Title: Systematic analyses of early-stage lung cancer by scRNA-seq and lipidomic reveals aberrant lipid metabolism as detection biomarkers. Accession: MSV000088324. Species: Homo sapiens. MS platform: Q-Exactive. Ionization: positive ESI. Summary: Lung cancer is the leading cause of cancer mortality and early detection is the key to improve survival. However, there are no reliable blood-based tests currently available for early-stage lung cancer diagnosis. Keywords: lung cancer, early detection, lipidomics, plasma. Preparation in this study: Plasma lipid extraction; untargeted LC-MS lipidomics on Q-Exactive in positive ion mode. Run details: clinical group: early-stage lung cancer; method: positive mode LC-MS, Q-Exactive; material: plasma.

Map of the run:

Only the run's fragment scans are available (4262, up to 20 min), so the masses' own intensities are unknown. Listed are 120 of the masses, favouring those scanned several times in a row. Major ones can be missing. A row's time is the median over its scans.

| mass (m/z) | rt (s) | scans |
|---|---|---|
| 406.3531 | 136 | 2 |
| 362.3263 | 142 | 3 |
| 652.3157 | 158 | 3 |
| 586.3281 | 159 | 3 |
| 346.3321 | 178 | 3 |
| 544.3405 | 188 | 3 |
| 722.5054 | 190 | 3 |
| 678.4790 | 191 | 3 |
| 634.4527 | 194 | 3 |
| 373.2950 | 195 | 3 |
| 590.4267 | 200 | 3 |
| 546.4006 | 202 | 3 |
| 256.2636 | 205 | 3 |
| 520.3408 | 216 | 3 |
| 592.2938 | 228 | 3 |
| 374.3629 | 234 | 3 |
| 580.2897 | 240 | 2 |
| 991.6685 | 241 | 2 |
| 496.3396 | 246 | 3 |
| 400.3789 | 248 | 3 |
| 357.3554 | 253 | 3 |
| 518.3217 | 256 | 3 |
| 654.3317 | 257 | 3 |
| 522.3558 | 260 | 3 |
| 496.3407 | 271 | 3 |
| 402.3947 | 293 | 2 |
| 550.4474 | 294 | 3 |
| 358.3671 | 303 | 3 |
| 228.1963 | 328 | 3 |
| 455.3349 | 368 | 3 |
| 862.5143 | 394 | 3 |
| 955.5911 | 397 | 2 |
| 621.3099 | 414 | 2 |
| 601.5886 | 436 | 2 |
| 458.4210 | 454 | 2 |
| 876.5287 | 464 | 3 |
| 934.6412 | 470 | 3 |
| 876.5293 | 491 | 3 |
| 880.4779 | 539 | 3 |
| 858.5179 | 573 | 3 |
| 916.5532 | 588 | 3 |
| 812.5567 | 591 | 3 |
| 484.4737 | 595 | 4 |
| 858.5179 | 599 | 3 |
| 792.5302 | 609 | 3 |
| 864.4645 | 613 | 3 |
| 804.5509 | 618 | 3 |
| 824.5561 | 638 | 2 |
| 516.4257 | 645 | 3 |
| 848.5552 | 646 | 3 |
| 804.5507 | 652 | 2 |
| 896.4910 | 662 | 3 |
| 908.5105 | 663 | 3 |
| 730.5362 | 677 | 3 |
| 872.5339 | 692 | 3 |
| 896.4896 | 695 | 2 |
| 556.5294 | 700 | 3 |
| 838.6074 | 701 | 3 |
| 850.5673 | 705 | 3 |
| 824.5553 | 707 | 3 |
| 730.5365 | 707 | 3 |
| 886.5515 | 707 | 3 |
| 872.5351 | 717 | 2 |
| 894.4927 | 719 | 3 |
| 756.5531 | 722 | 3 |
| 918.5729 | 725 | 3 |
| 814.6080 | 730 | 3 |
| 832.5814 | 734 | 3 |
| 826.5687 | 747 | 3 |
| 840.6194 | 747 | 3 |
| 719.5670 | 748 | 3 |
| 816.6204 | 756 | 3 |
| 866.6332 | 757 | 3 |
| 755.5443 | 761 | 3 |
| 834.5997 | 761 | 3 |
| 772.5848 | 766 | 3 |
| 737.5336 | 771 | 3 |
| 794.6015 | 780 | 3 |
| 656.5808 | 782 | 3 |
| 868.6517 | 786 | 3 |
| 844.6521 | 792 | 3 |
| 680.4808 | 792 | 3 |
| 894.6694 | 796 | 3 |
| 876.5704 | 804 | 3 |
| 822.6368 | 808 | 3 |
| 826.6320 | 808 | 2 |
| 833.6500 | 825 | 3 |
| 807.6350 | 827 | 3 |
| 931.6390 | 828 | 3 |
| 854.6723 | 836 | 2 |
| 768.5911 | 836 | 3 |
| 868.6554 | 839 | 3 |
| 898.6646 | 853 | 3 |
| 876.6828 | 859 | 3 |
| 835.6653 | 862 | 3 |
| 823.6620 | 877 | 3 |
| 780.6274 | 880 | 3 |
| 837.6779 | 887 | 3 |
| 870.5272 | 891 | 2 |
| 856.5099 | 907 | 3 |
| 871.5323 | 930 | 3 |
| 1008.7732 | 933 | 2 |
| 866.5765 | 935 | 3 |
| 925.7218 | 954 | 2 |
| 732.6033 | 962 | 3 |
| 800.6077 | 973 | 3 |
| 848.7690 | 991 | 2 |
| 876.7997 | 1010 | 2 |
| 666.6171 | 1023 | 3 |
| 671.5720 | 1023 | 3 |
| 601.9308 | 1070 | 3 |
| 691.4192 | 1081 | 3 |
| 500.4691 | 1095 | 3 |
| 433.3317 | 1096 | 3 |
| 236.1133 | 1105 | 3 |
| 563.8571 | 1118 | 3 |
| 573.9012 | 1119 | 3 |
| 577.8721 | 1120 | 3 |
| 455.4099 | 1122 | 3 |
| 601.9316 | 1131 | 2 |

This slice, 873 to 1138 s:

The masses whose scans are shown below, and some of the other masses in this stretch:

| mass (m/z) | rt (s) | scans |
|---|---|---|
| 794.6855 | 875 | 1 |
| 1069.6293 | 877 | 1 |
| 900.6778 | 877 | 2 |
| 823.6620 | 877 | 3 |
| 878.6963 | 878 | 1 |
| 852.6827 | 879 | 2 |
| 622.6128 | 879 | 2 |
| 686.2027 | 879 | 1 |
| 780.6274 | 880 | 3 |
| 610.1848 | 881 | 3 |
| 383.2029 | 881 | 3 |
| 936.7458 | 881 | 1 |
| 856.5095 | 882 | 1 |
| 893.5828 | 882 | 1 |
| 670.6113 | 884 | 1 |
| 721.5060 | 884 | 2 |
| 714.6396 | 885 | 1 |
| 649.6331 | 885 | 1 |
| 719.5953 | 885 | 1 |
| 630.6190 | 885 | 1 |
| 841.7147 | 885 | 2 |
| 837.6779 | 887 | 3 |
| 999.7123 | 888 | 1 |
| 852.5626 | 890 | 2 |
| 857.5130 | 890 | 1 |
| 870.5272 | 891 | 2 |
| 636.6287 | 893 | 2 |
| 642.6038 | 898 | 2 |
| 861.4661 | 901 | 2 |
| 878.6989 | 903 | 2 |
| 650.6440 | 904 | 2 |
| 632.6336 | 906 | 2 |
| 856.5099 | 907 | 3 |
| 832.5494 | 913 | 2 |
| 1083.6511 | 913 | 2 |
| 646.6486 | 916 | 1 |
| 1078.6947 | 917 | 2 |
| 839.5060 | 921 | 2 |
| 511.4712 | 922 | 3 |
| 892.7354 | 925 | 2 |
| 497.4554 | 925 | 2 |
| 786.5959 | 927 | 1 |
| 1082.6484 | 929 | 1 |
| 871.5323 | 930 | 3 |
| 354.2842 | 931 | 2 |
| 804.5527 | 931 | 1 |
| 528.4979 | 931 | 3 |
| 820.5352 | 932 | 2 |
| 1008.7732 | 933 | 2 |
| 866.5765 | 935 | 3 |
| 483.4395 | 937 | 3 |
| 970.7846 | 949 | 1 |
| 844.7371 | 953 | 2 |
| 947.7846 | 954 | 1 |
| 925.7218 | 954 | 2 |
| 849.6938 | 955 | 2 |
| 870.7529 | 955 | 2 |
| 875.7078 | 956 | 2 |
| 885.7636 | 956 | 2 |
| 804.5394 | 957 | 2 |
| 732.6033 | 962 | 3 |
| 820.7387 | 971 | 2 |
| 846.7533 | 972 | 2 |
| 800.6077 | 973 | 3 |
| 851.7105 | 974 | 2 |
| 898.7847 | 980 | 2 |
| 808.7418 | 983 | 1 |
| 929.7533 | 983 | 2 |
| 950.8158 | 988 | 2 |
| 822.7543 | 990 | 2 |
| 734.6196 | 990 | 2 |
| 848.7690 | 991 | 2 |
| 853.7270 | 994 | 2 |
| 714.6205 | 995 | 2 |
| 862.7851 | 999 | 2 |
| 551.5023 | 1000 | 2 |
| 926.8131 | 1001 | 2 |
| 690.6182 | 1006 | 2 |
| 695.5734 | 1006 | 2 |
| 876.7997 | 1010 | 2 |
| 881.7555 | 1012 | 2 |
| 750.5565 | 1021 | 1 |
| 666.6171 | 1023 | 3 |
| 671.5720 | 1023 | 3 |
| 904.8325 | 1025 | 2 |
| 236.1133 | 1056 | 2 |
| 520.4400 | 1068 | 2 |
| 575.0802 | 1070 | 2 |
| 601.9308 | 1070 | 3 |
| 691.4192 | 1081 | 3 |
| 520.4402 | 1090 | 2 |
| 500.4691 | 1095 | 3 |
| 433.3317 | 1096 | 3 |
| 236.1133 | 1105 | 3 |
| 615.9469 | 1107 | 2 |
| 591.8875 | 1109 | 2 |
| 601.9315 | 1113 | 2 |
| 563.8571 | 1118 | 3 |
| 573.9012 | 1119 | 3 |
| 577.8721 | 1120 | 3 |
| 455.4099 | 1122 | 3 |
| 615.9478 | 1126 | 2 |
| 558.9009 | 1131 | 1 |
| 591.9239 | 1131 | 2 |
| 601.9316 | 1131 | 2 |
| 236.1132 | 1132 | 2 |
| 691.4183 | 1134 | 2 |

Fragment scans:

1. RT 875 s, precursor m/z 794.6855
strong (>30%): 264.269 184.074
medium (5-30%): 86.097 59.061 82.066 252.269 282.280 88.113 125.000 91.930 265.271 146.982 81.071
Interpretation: By mass alone: 88.113 C5H14N+, 86.097 C5H12N+, 82.066 C5H8N+, 81.071 C6H9+, 59.061 C2H7N2+.

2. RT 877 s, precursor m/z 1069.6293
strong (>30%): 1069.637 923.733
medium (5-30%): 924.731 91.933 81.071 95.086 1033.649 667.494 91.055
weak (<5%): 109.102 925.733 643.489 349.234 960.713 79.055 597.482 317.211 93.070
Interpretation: By mass alone: 109.102 C8H13+, 95.086 C7H11+, 93.070 C7H9+, 91.055 C7H7+, 81.071 C6H9+, 79.055 C6H7+.

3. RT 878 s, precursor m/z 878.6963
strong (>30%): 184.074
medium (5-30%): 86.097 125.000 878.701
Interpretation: ether phosphatidylcholine; PC O-44:5; C52H96NO7P; [M+H]+.
Assigned peaks:
86.097: C5H12N+
125.000: C2H6O4P+
184.074: C5H15NO4P+
878.701: C52H97NO7P+ (precursor)

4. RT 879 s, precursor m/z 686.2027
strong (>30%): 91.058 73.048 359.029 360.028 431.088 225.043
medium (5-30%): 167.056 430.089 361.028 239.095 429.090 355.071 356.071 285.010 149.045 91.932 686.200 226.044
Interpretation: Reads as siloxane background ion.

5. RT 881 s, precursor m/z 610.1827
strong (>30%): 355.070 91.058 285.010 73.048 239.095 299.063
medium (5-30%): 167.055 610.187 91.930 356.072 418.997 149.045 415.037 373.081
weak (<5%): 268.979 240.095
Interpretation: Reads as siloxane background ion.

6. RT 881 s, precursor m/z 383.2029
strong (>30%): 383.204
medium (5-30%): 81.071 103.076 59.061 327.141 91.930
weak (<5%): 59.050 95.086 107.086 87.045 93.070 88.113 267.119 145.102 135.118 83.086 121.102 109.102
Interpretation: [M+Na]+ of C18H32O7; best candidate, uncertain: Tributyl citrate, CCCCOC(=O)CC(O)(CC(=O)OCCCC)C(=O)OCCCC. This scan alone may not settle the call.
Possible structures for C18H32O7 [M+Na]+ (probability):
Tributyl citrate, CCCCOC(=O)CC(O)(CC(=O)OCCCC)C(=O)OCCCC 62%
not listed 38%
Assigned peaks:
59.050: C3H7O+
81.071: C6H9+
83.086: C6H11+
87.045: C4H7O2+
93.070: C7H9+
95.086: C7H11+
103.076: C5H11O2+
107.086: C8H11+
109.102: C8H13+
121.102: C9H13+
135.118: C10H15+
145.102: C11H13+
267.119: C12H20NaO5+
327.141: C14H24NaO7+ (loss of C4H8)
383.204: C18H32NaO7+ (precursor)

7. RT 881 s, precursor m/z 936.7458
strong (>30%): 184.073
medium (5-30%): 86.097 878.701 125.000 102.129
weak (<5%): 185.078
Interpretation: By mass alone: 102.129 C6H16N+, 86.097 C5H12N+.

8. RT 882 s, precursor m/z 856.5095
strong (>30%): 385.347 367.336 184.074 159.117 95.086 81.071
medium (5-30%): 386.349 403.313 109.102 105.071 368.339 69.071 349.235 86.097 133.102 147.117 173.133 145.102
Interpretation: By mass alone: 173.133 C13H17+, 159.117 C12H15+, 147.117 C11H15+, 145.102 C11H13+, 133.102 C10H13+, 109.102 C8H13+, 105.071 C8H9+, 95.086 C7H11+, 86.097 C5H12N+, 81.071 C6H9+, 69.071 C5H9+.

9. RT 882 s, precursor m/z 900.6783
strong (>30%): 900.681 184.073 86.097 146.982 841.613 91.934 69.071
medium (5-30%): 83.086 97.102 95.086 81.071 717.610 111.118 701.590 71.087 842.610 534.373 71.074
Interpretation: Elutes with scan 3, and together they fit one molecule, C52H96NO7P, as [M+H]+ there and [M+Na]+ here. So this ion is probably C52H96NNaO7P+.
Assigned peaks:
69.071: C5H9+
71.087: C5H11+
81.071: C6H9+
83.086: C6H11+
86.097: C5H12N+
95.086: C7H11+
97.102: C7H13+
111.118: C8H15+
146.982: C2H5NaO4P+
841.613: C49H87NaO7P+ (loss of C3H9N)
842.610: C48H86NNaO7P+ (loss of C4H10)
900.681: C52H96NNaO7P+ (precursor)

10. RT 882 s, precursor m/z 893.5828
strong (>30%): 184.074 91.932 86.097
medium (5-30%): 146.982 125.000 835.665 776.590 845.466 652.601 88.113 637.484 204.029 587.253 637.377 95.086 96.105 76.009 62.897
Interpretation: By mass alone: 95.086 C7H11+, 88.113 C5H14N+, 86.097 C5H12N+.

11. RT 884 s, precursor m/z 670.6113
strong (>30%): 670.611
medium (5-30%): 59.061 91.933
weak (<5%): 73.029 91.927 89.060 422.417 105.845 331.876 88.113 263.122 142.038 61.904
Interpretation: Ion formula C42H81NNaO3+; adduct and structure open. This ion alone may not settle the call.

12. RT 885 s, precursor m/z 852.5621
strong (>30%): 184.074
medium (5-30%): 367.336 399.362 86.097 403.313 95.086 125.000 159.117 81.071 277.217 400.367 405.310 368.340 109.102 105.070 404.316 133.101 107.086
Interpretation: By mass alone: 159.117 C12H15+, 133.101 C10H13+, 109.102 C8H13+, 107.086 C8H11+, 105.070 C8H9+, 95.086 C7H11+, 86.097 C5H12N+, 81.071 C6H9+.

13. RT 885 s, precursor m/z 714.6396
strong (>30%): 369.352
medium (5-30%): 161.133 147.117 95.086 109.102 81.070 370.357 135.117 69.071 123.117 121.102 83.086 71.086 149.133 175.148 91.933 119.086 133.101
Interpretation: Ion formula probably C46H84NO4+.
Assigned peaks:
69.071: C5H9+
71.086: C5H11+
81.070: C6H9+
83.086: C6H11+
95.086: C7H11+
109.102: C8H13+
119.086: C9H11+
121.102: C9H13+
123.117: C9H15+
133.101: C10H13+
135.117: C10H15+
147.117: C11H15+
149.133: C11H17+
161.133: C12H17+
175.148: C13H19+
369.352: C27H45+

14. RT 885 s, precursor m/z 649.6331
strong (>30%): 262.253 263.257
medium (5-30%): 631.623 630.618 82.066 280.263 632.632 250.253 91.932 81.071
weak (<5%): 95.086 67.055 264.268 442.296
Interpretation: Likely the lipid Cer 42:2;O2 (C42H81NO3, [M+H]+). What was isolated is the M+1 isotope of that ion.

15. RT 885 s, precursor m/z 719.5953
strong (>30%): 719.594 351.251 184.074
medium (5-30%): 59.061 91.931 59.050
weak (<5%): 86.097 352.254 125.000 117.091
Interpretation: By mass alone: 86.097 C5H12N+, 59.061 C2H7N2+, 59.050 C3H7O+.

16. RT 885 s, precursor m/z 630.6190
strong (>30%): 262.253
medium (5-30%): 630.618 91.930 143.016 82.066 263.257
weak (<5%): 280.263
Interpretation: Tentatively the lipid Cer 42:2;O2 (C42H81NO3, [M+H-H2O]+).
Assigned peaks:
82.066: C5H8N+
262.253: C18H32N+
280.263: C18H34NO+
630.618: C42H80NO2+ (precursor)

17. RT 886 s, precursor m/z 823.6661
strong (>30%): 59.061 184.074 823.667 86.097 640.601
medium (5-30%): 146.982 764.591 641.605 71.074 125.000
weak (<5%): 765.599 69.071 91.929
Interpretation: Ion formula probably C46H93N2NaO6P+.
Assigned peaks:
59.061: C2H7N2+
69.071: C5H9+
86.097: C5H12N+
146.982: C2H5NaO4P+
764.591: C43H84NNaO6P+ (loss of C3H9N)
823.667: C46H93N2NaO6P+ (precursor)

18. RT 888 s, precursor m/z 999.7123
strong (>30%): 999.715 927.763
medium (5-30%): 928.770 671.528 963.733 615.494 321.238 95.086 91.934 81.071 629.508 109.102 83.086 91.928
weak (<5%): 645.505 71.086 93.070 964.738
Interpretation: Neutral losses: HCl to 963.733. By mass alone: 109.102 C8H13+, 95.086 C7H11+, 93.070 C7H9+, 83.086 C6H11+, 81.071 C6H9+, 71.086 C5H11+.

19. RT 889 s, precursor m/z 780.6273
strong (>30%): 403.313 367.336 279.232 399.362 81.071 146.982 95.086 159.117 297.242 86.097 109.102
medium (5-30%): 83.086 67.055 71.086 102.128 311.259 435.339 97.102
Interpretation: By mass alone: 159.117 C12H15+, 109.102 C8H13+, 102.128 C6H16N+, 97.102 C7H13+, 95.086 C7H11+, 86.097 C5H12N+, 83.086 C6H11+, 81.071 C6H9+, 71.086 C5H11+, 67.055 C5H7+.

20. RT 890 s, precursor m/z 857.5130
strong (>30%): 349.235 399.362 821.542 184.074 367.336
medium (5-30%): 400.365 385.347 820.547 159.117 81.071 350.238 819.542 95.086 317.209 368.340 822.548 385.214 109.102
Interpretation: Neutral losses: HCl to 821.542. By mass alone: 159.117 C12H15+, 109.102 C8H13+, 95.086 C7H11+, 81.071 C6H9+.

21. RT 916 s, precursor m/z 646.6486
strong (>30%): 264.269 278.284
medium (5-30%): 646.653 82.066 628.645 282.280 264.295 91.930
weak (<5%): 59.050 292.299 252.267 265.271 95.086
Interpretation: [M+H-H2O]+ of Cer 43:1;O2, C43H85NO3 (rule-based lipid annotation). Only the total of carbons and double bonds is known.
Assigned peaks:
59.050: C3H7O+
82.066: C5H8N+
95.086: C7H11+
252.267: C17H34N+
264.269: C18H34N+
278.284: C19H36N+
282.280: C18H36NO+
292.299: C20H38N+
628.645: C43H82NO+ (loss of H2O)
646.653: C43H84NO2+ (precursor)

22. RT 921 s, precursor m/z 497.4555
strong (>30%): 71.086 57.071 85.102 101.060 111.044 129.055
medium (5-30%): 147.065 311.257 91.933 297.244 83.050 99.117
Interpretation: Ion formula C31H61O4+; adduct and structure open. Class: Fatty Acyls.
Assigned peaks:
57.071: C4H9+
71.086: C5H11+
83.050: C5H7O+
85.102: C6H13+
99.117: C7H15+
101.060: C5H9O2+
111.044: C6H7O2+
129.055: C6H9O3+
147.065: C6H11O4+
297.244: C18H33O3+
311.257: C19H35O3+

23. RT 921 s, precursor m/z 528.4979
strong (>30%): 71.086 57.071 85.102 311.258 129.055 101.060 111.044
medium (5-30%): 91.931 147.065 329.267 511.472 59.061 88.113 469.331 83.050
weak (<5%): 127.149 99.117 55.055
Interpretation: Ion formula C32H66NO4+; adduct and structure open. Class: Fatty Acyls.
Assigned peaks:
55.055: C4H7+
57.071: C4H9+
71.086: C5H11+
83.050: C5H7O+
85.102: C6H13+
99.117: C7H15+
101.060: C5H9O2+
111.044: C6H7O2+
127.149: C9H19+
129.055: C6H9O3+
147.065: C6H11O4+
329.267: C19H37O4+
511.472: C32H63O4+ (loss of NH3)

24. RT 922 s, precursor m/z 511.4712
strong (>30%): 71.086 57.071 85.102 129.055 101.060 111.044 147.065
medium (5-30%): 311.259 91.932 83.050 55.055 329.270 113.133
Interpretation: Ion formula C32H63O4+; adduct and structure open. Class: Fatty Acyls.
Assigned peaks:
55.055: C4H7+
57.071: C4H9+
71.086: C5H11+
83.050: C5H7O+
85.102: C6H13+
101.060: C5H9O2+
111.044: C6H7O2+
113.133: C8H17+
129.055: C6H9O3+
147.065: C6H11O4+
311.259: C19H35O3+
329.270: C19H37O4+

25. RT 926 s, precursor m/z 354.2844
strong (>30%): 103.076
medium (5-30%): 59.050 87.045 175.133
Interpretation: Likely formula C17H36O6 ([M+NH4]+, ion C17H40NO6+). Class: Organooxygen compounds.
Possible structures for C17H36O6 [M+NH4]+ (probability):
CCCCOCCOCCOCOCCOCCOCCCC 42%
not listed 58%
Assigned peaks:
59.050: C3H7O+
87.045: C4H7O2+
103.076: C5H11O2+
175.133: C9H19O3+

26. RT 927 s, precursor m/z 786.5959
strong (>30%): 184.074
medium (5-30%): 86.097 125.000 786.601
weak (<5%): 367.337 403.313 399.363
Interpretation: Level 3: PC 36:2 | C44H84NO8P | [M+H]+.
Assigned peaks:
86.097: C5H12N+
125.000: C2H6O4P+
184.074: C5H15NO4P+
367.337: C27H43+
399.363: C28H47O+
786.601: C44H85NO8P+ (precursor)

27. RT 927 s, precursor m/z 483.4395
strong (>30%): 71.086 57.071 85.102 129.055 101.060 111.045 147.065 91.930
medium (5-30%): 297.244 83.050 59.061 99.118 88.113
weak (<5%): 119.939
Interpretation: Likely formula C30H58O4 ([M+H]+, ion C30H59O4+). Class: Fatty Acyls.
Possible structures for C30H58O4 [M+H]+ (probability):
bis(10-methylundecyl) hexanedioate, CC(C)CCCCCCCCCOC(=O)CCCCC(=O)OCCCCCCCCCC(C)C 24%
didodecyl hexanedioate, CCCCCCCCCCCCOC(=O)CCCCC(=O)OCCCCCCCCCCCC 9%
bis(2-ethyldecyl) hexanedioate, CCCCCCCCC(CC)COC(=O)CCCCC(=O)OCC(CC)CCCCCCCC 5%
bis(2-butyloctyl) hexanedioate, CCCCCCC(CCCC)COC(=O)CCCCC(=O)OCC(CCCC)CCCCCC 4%
not listed 58%
Assigned peaks:
57.071: C4H9+
71.086: C5H11+
83.050: C5H7O+
85.102: C6H13+
99.118: C7H15+
101.060: C5H9O2+
111.045: C6H7O2+
129.055: C6H9O3+
147.065: C6H11O4+
297.244: C18H33O3+

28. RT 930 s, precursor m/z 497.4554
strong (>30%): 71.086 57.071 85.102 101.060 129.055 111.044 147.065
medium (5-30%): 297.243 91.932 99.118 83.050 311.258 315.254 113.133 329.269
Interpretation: Ion formula C31H61O4+; adduct and structure open. Class: Fatty Acyls.
Assigned peaks:
57.071: C4H9+
71.086: C5H11+
83.050: C5H7O+
85.102: C6H13+
99.118: C7H15+
101.060: C5H9O2+
111.044: C6H7O2+
113.133: C8H17+
129.055: C6H9O3+
147.065: C6H11O4+
297.243: C18H33O3+
311.258: C19H35O3+
315.254: C18H35O4+
329.269: C19H37O4+

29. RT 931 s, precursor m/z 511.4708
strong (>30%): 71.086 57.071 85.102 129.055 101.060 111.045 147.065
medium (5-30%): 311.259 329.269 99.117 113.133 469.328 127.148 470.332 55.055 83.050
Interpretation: Ion formula C32H63O4+; adduct and structure open. Class: Fatty Acyls.
Assigned peaks:
55.055: C4H7+
57.071: C4H9+
71.086: C5H11+
83.050: C5H7O+
85.102: C6H13+
99.117: C7H15+
101.060: C5H9O2+
111.045: C6H7O2+
113.133: C8H17+
127.148: C9H19+
129.055: C6H9O3+
147.065: C6H11O4+
311.259: C19H35O3+
329.269: C19H37O4+

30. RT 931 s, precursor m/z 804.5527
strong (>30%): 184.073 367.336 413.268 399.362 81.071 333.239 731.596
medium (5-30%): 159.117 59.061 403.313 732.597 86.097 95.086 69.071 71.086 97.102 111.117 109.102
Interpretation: PC 38:7, C46H78NO8P, [M+H]+; phosphatidylcholine by its class-specific fragments. Sum composition; the individual chains are not resolved.
Assigned peaks:
69.071: C5H9+
71.086: C5H11+
81.071: C6H9+
86.097: C5H12N+
95.086: C7H11+
97.102: C7H13+
109.102: C8H13+
111.117: C8H15+
159.117: C12H15+
184.073: C5H15NO4P+
367.336: C27H43+
399.362: C28H47O+

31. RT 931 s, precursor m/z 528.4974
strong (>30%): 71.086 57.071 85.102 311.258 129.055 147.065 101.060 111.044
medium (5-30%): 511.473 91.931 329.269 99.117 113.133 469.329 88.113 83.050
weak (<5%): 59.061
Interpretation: Ion formula C32H66NO4+; adduct and structure open. Class: Fatty Acyls.
Assigned peaks:
57.071: C4H9+
71.086: C5H11+
83.050: C5H7O+
85.102: C6H13+
99.117: C7H15+
101.060: C5H9O2+
111.044: C6H7O2+
113.133: C8H17+
129.055: C6H9O3+
147.065: C6H11O4+
329.269: C19H37O4+
511.473: C32H63O4+ (loss of NH3)

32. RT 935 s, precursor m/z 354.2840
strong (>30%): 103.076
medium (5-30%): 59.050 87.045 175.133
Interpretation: Likely formula C17H36O6 ([M+NH4]+, ion C17H40NO6+). Class: Organooxygen compounds.
Possible structures for C17H36O6 [M+NH4]+ (probability):
CCCCOCCOCCOCOCCOCCOCCCC 42%
not listed 58%
Assigned peaks:
59.050: C3H7O+
87.045: C4H7O2+
103.076: C5H11O2+
175.133: C9H19O3+

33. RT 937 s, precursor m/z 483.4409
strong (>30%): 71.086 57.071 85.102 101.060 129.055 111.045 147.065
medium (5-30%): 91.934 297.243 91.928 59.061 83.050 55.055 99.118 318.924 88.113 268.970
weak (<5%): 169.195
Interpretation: Likely formula C30H58O4 ([M+H]+, ion C30H59O4+). Class: Fatty Acyls.
Possible structures for C30H58O4 [M+H]+ (probability):
bis(10-methylundecyl) hexanedioate, CC(C)CCCCCCCCCOC(=O)CCCCC(=O)OCCCCCCCCCC(C)C 24%
didodecyl hexanedioate, CCCCCCCCCCCCOC(=O)CCCCC(=O)OCCCCCCCCCCCC 9%
bis(2-ethyldecyl) hexanedioate, CCCCCCCCC(CC)COC(=O)CCCCC(=O)OCC(CC)CCCCCCCC 5%
bis(2-butyloctyl) hexanedioate, CCCCCCC(CCCC)COC(=O)CCCCC(=O)OCC(CCCC)CCCCCC 4%
not listed 58%
Assigned peaks:
55.055: C4H7+
57.071: C4H9+
71.086: C5H11+
83.050: C5H7O+
85.102: C6H13+
99.118: C7H15+
101.060: C5H9O2+
111.045: C6H7O2+
129.055: C6H9O3+
147.065: C6H11O4+
169.195: C12H25+
297.243: C18H33O3+

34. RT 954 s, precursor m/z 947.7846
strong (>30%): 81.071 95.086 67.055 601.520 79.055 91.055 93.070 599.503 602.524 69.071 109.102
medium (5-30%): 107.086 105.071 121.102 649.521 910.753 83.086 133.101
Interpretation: Ion formula probably C60H103N2O6+. This ion alone may not settle the call.
Assigned peaks:
67.055: C5H7+
69.071: C5H9+
79.055: C6H7+
81.071: C6H9+
83.086: C6H11+
91.055: C7H7+
93.070: C7H9+
95.086: C7H11+
105.071: C8H9+
107.086: C8H11+
109.102: C8H13+
121.102: C9H13+
133.101: C10H13+

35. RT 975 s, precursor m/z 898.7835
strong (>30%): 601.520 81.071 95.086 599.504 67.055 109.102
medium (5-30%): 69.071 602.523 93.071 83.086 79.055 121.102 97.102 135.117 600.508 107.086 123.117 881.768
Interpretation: triacylglycerol; TG 54:5; C57H100O6; [M+NH4]+. Sum composition; the individual chains are not resolved.
Assigned peaks:
67.055: C5H7+
69.071: C5H9+
79.055: C6H7+
81.071: C6H9+
83.086: C6H11+
93.071: C7H9+
95.086: C7H11+
97.102: C7H13+
107.086: C8H11+
109.102: C8H13+
121.102: C9H13+
123.117: C9H15+
135.117: C10H15+
599.504: C39H67O4+
601.520: C39H69O4+
881.768: C57H101O6+ (loss of NH3)

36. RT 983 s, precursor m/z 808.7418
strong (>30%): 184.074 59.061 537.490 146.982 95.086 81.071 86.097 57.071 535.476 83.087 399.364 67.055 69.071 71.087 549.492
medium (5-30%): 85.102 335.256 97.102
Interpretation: Level 4: C50H98NO6+.
Assigned peaks:
57.071: C4H9+
67.055: C5H7+
69.071: C5H9+
71.087: C5H11+
81.071: C6H9+
83.087: C6H11+
85.102: C6H13+
86.097: C5H12N+
95.086: C7H11+
97.102: C7H13+
399.364: C28H47O+
535.476: C34H63O4+
537.490: C34H65O4+
549.492: C35H65O4+

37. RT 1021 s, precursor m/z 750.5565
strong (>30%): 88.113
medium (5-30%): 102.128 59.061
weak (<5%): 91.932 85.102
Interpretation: By mass alone: 102.128 C6H16N+, 88.113 C5H14N+, 59.061 C2H7N2+.

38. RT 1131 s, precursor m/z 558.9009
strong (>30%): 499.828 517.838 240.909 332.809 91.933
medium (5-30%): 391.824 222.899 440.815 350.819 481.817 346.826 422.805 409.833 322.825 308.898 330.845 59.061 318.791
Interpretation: Neutral losses: C3H9N to 499.828. By mass alone: 59.061 C2H7N2+.

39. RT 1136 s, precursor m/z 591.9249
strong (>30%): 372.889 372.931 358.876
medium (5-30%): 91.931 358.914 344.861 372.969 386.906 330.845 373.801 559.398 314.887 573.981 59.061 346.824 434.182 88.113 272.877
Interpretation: Reads as inorganic or metal-containing ion.

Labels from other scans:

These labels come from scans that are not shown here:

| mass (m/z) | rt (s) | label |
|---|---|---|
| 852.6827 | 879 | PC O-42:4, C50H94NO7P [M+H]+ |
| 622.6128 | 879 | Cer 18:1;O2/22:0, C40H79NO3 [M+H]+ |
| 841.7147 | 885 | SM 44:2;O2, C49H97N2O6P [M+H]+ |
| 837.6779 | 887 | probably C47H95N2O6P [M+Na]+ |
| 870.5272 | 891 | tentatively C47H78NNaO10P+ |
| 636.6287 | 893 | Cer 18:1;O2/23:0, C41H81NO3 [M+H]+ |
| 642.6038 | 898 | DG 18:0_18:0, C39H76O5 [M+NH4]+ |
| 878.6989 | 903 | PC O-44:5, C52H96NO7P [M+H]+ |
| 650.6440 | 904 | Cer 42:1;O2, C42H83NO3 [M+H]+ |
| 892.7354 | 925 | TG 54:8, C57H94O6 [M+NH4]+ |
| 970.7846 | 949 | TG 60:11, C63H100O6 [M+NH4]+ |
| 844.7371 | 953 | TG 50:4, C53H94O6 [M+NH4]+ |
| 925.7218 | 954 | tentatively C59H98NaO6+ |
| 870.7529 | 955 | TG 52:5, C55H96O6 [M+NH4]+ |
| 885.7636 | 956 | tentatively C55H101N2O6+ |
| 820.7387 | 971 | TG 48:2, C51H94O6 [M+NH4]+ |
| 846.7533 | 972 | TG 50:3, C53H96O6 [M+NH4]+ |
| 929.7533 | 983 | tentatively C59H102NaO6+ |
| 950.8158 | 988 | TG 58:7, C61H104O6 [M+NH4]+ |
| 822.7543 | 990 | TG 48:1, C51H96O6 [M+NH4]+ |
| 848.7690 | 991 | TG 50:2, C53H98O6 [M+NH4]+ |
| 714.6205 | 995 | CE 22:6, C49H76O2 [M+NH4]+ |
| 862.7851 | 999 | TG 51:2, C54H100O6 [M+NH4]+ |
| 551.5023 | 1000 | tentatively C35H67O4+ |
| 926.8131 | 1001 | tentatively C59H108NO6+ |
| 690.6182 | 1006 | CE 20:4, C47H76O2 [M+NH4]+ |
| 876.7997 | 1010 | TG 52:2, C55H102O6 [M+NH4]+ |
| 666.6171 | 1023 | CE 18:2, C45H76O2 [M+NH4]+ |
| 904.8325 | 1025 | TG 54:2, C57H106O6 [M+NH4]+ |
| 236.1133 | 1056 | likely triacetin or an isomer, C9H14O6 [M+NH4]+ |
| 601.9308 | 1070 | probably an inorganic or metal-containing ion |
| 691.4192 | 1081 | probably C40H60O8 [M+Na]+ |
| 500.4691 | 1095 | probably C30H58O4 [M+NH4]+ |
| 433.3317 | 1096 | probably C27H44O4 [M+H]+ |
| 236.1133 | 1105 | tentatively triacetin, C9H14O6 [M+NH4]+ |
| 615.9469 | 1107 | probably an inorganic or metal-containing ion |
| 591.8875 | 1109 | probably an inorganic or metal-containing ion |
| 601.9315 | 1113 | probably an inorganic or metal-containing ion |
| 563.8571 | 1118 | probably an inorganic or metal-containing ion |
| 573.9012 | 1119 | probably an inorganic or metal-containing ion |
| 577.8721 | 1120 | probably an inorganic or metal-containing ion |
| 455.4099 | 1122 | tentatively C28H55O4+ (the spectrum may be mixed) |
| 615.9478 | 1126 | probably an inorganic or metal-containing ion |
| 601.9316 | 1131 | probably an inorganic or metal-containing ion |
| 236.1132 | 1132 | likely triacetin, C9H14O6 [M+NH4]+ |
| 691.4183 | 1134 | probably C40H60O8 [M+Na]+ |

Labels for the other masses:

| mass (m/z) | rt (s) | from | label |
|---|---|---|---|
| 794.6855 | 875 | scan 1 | unknown |
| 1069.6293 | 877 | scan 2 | unknown |
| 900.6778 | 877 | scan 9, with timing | probably [M+Na]+ of the molecule that gives 878.6963 (PC O-44:5) |
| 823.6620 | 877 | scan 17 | tentatively C46H93N2NaO6P+ |
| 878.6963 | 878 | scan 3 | PC O-44:5, C52H96NO7P [M+H]+ |
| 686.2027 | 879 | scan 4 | probably a siloxane background ion |
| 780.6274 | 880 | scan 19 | unknown |
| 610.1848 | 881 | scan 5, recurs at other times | probably a siloxane background ion (perhaps background, or a peak's tail) |
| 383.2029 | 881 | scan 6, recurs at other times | tentatively Tributyl citrate, C18H32O7 [M+Na]+, usually a lab contaminant (perhaps background, or a peak's tail) |
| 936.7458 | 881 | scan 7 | unknown |
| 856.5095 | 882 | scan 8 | unknown |
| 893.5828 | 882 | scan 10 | unknown |
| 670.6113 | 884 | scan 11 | probably C42H81NNaO3+ |
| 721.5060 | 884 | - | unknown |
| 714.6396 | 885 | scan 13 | tentatively C46H84NO4+ |
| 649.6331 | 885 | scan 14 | perhaps an isotope peak of C42H82NO3+ |
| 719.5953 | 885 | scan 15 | unknown |
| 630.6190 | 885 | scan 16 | tentatively Cer 42:2;O2, C42H81NO3 [M+H-H2O]+ |
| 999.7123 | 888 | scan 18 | unknown |
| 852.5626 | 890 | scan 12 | unknown |
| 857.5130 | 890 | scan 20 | unknown |
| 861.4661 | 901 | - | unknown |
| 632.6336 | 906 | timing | probably [M+H-H2O]+ of the molecule that gives 650.6440 (Cer 42:1;O2) |
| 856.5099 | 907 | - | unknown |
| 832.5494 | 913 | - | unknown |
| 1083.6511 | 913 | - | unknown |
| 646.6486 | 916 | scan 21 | Cer 43:1;O2, C43H85NO3 [M+H-H2O]+ |
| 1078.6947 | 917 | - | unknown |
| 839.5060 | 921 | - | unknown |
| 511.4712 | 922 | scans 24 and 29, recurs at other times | C32H63O4+ (perhaps background, or a peak's tail) |
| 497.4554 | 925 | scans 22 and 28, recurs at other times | C31H61O4+ (perhaps background, or a peak's tail) |
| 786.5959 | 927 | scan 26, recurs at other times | PC 36:2, C44H84NO8P [M+H]+ (perhaps background, or a peak's tail) |
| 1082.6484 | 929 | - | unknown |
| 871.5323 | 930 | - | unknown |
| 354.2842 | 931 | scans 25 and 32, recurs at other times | probably C17H36O6 [M+NH4]+ (perhaps background, or a peak's tail) |
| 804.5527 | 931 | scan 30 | PC 38:7, C46H78NO8P [M+H]+ |
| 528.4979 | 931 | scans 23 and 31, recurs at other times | C32H66NO4+ (perhaps background, or a peak's tail) |
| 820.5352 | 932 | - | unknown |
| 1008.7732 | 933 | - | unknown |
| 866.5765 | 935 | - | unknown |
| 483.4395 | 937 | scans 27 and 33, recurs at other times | probably C30H58O4 [M+H]+ (perhaps background, or a peak's tail) |
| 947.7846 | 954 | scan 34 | tentatively C60H103N2O6+ |
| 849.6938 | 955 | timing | probably [M+Na]+ of the molecule that gives 844.7371 (TG 50:4) |
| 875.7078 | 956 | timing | probably [M+Na]+ of the molecule that gives 870.7529 (TG 52:5) |
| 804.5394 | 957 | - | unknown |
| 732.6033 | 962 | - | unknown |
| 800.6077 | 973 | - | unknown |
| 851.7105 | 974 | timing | probably [M+Na]+ of the molecule that gives 846.7533 (TG 50:3) |
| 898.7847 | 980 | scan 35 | TG 54:5, C57H100O6 [M+NH4]+ |
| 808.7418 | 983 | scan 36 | C50H98NO6+ |
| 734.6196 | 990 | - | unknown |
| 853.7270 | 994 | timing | probably [M+Na]+ of the molecule that gives 848.7690 (TG 50:2) |
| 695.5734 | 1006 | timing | probably [M+Na]+ of the molecule that gives 690.6182 (CE 20:4) |
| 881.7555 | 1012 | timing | probably [M+Na]+ of the molecule that gives 876.7997 (TG 52:2) |
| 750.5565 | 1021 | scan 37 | unknown |
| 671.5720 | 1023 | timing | probably [M+Na]+ of the molecule that gives 666.6171 (CE 18:2) |
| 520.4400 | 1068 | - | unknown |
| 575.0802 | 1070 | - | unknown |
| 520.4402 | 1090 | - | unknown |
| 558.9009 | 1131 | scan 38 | unknown |
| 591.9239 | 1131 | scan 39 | probably an inorganic or metal-containing ion |

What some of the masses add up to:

- At 878 s, 2 masses probably come from one molecule, PC O-44:5 (C52H96NO7P): 878.6963 [M+H]+ and 900.6778 [M+Na]+.
- At 904 s, 2 masses probably come from one molecule, Cer 42:1;O2 (C42H83NO3): 650.6440 [M+H]+ and 632.6336 [M+H-H2O]+.
- At 953 s, 2 masses probably come from one molecule, TG 50:4 (C53H94O6): 844.7371 [M+NH4]+ and 849.6938 [M+Na]+.
- At 955 s, 2 masses probably come from one molecule, TG 52:5 (C55H96O6): 870.7529 [M+NH4]+ and 875.7078 [M+Na]+.
- At 972 s, 2 masses probably come from one molecule, TG 50:3 (C53H96O6): 846.7533 [M+NH4]+ and 851.7105 [M+Na]+.
- At 991 s, 2 masses probably come from one molecule, TG 50:2 (C53H98O6): 848.7690 [M+NH4]+ and 853.7270 [M+Na]+.
- At 1006 s, 2 masses probably come from one molecule, CE 20:4 (C47H76O2): 690.6182 [M+NH4]+ and 695.5734 [M+Na]+.
- At 1010 s, 2 masses probably come from one molecule, TG 52:2 (C55H102O6): 876.7997 [M+NH4]+ and 881.7555 [M+Na]+.
- At 1023 s, 2 masses probably come from one molecule, CE 18:2 (C45H76O2): 666.6171 [M+NH4]+ and 671.5720 [M+Na]+.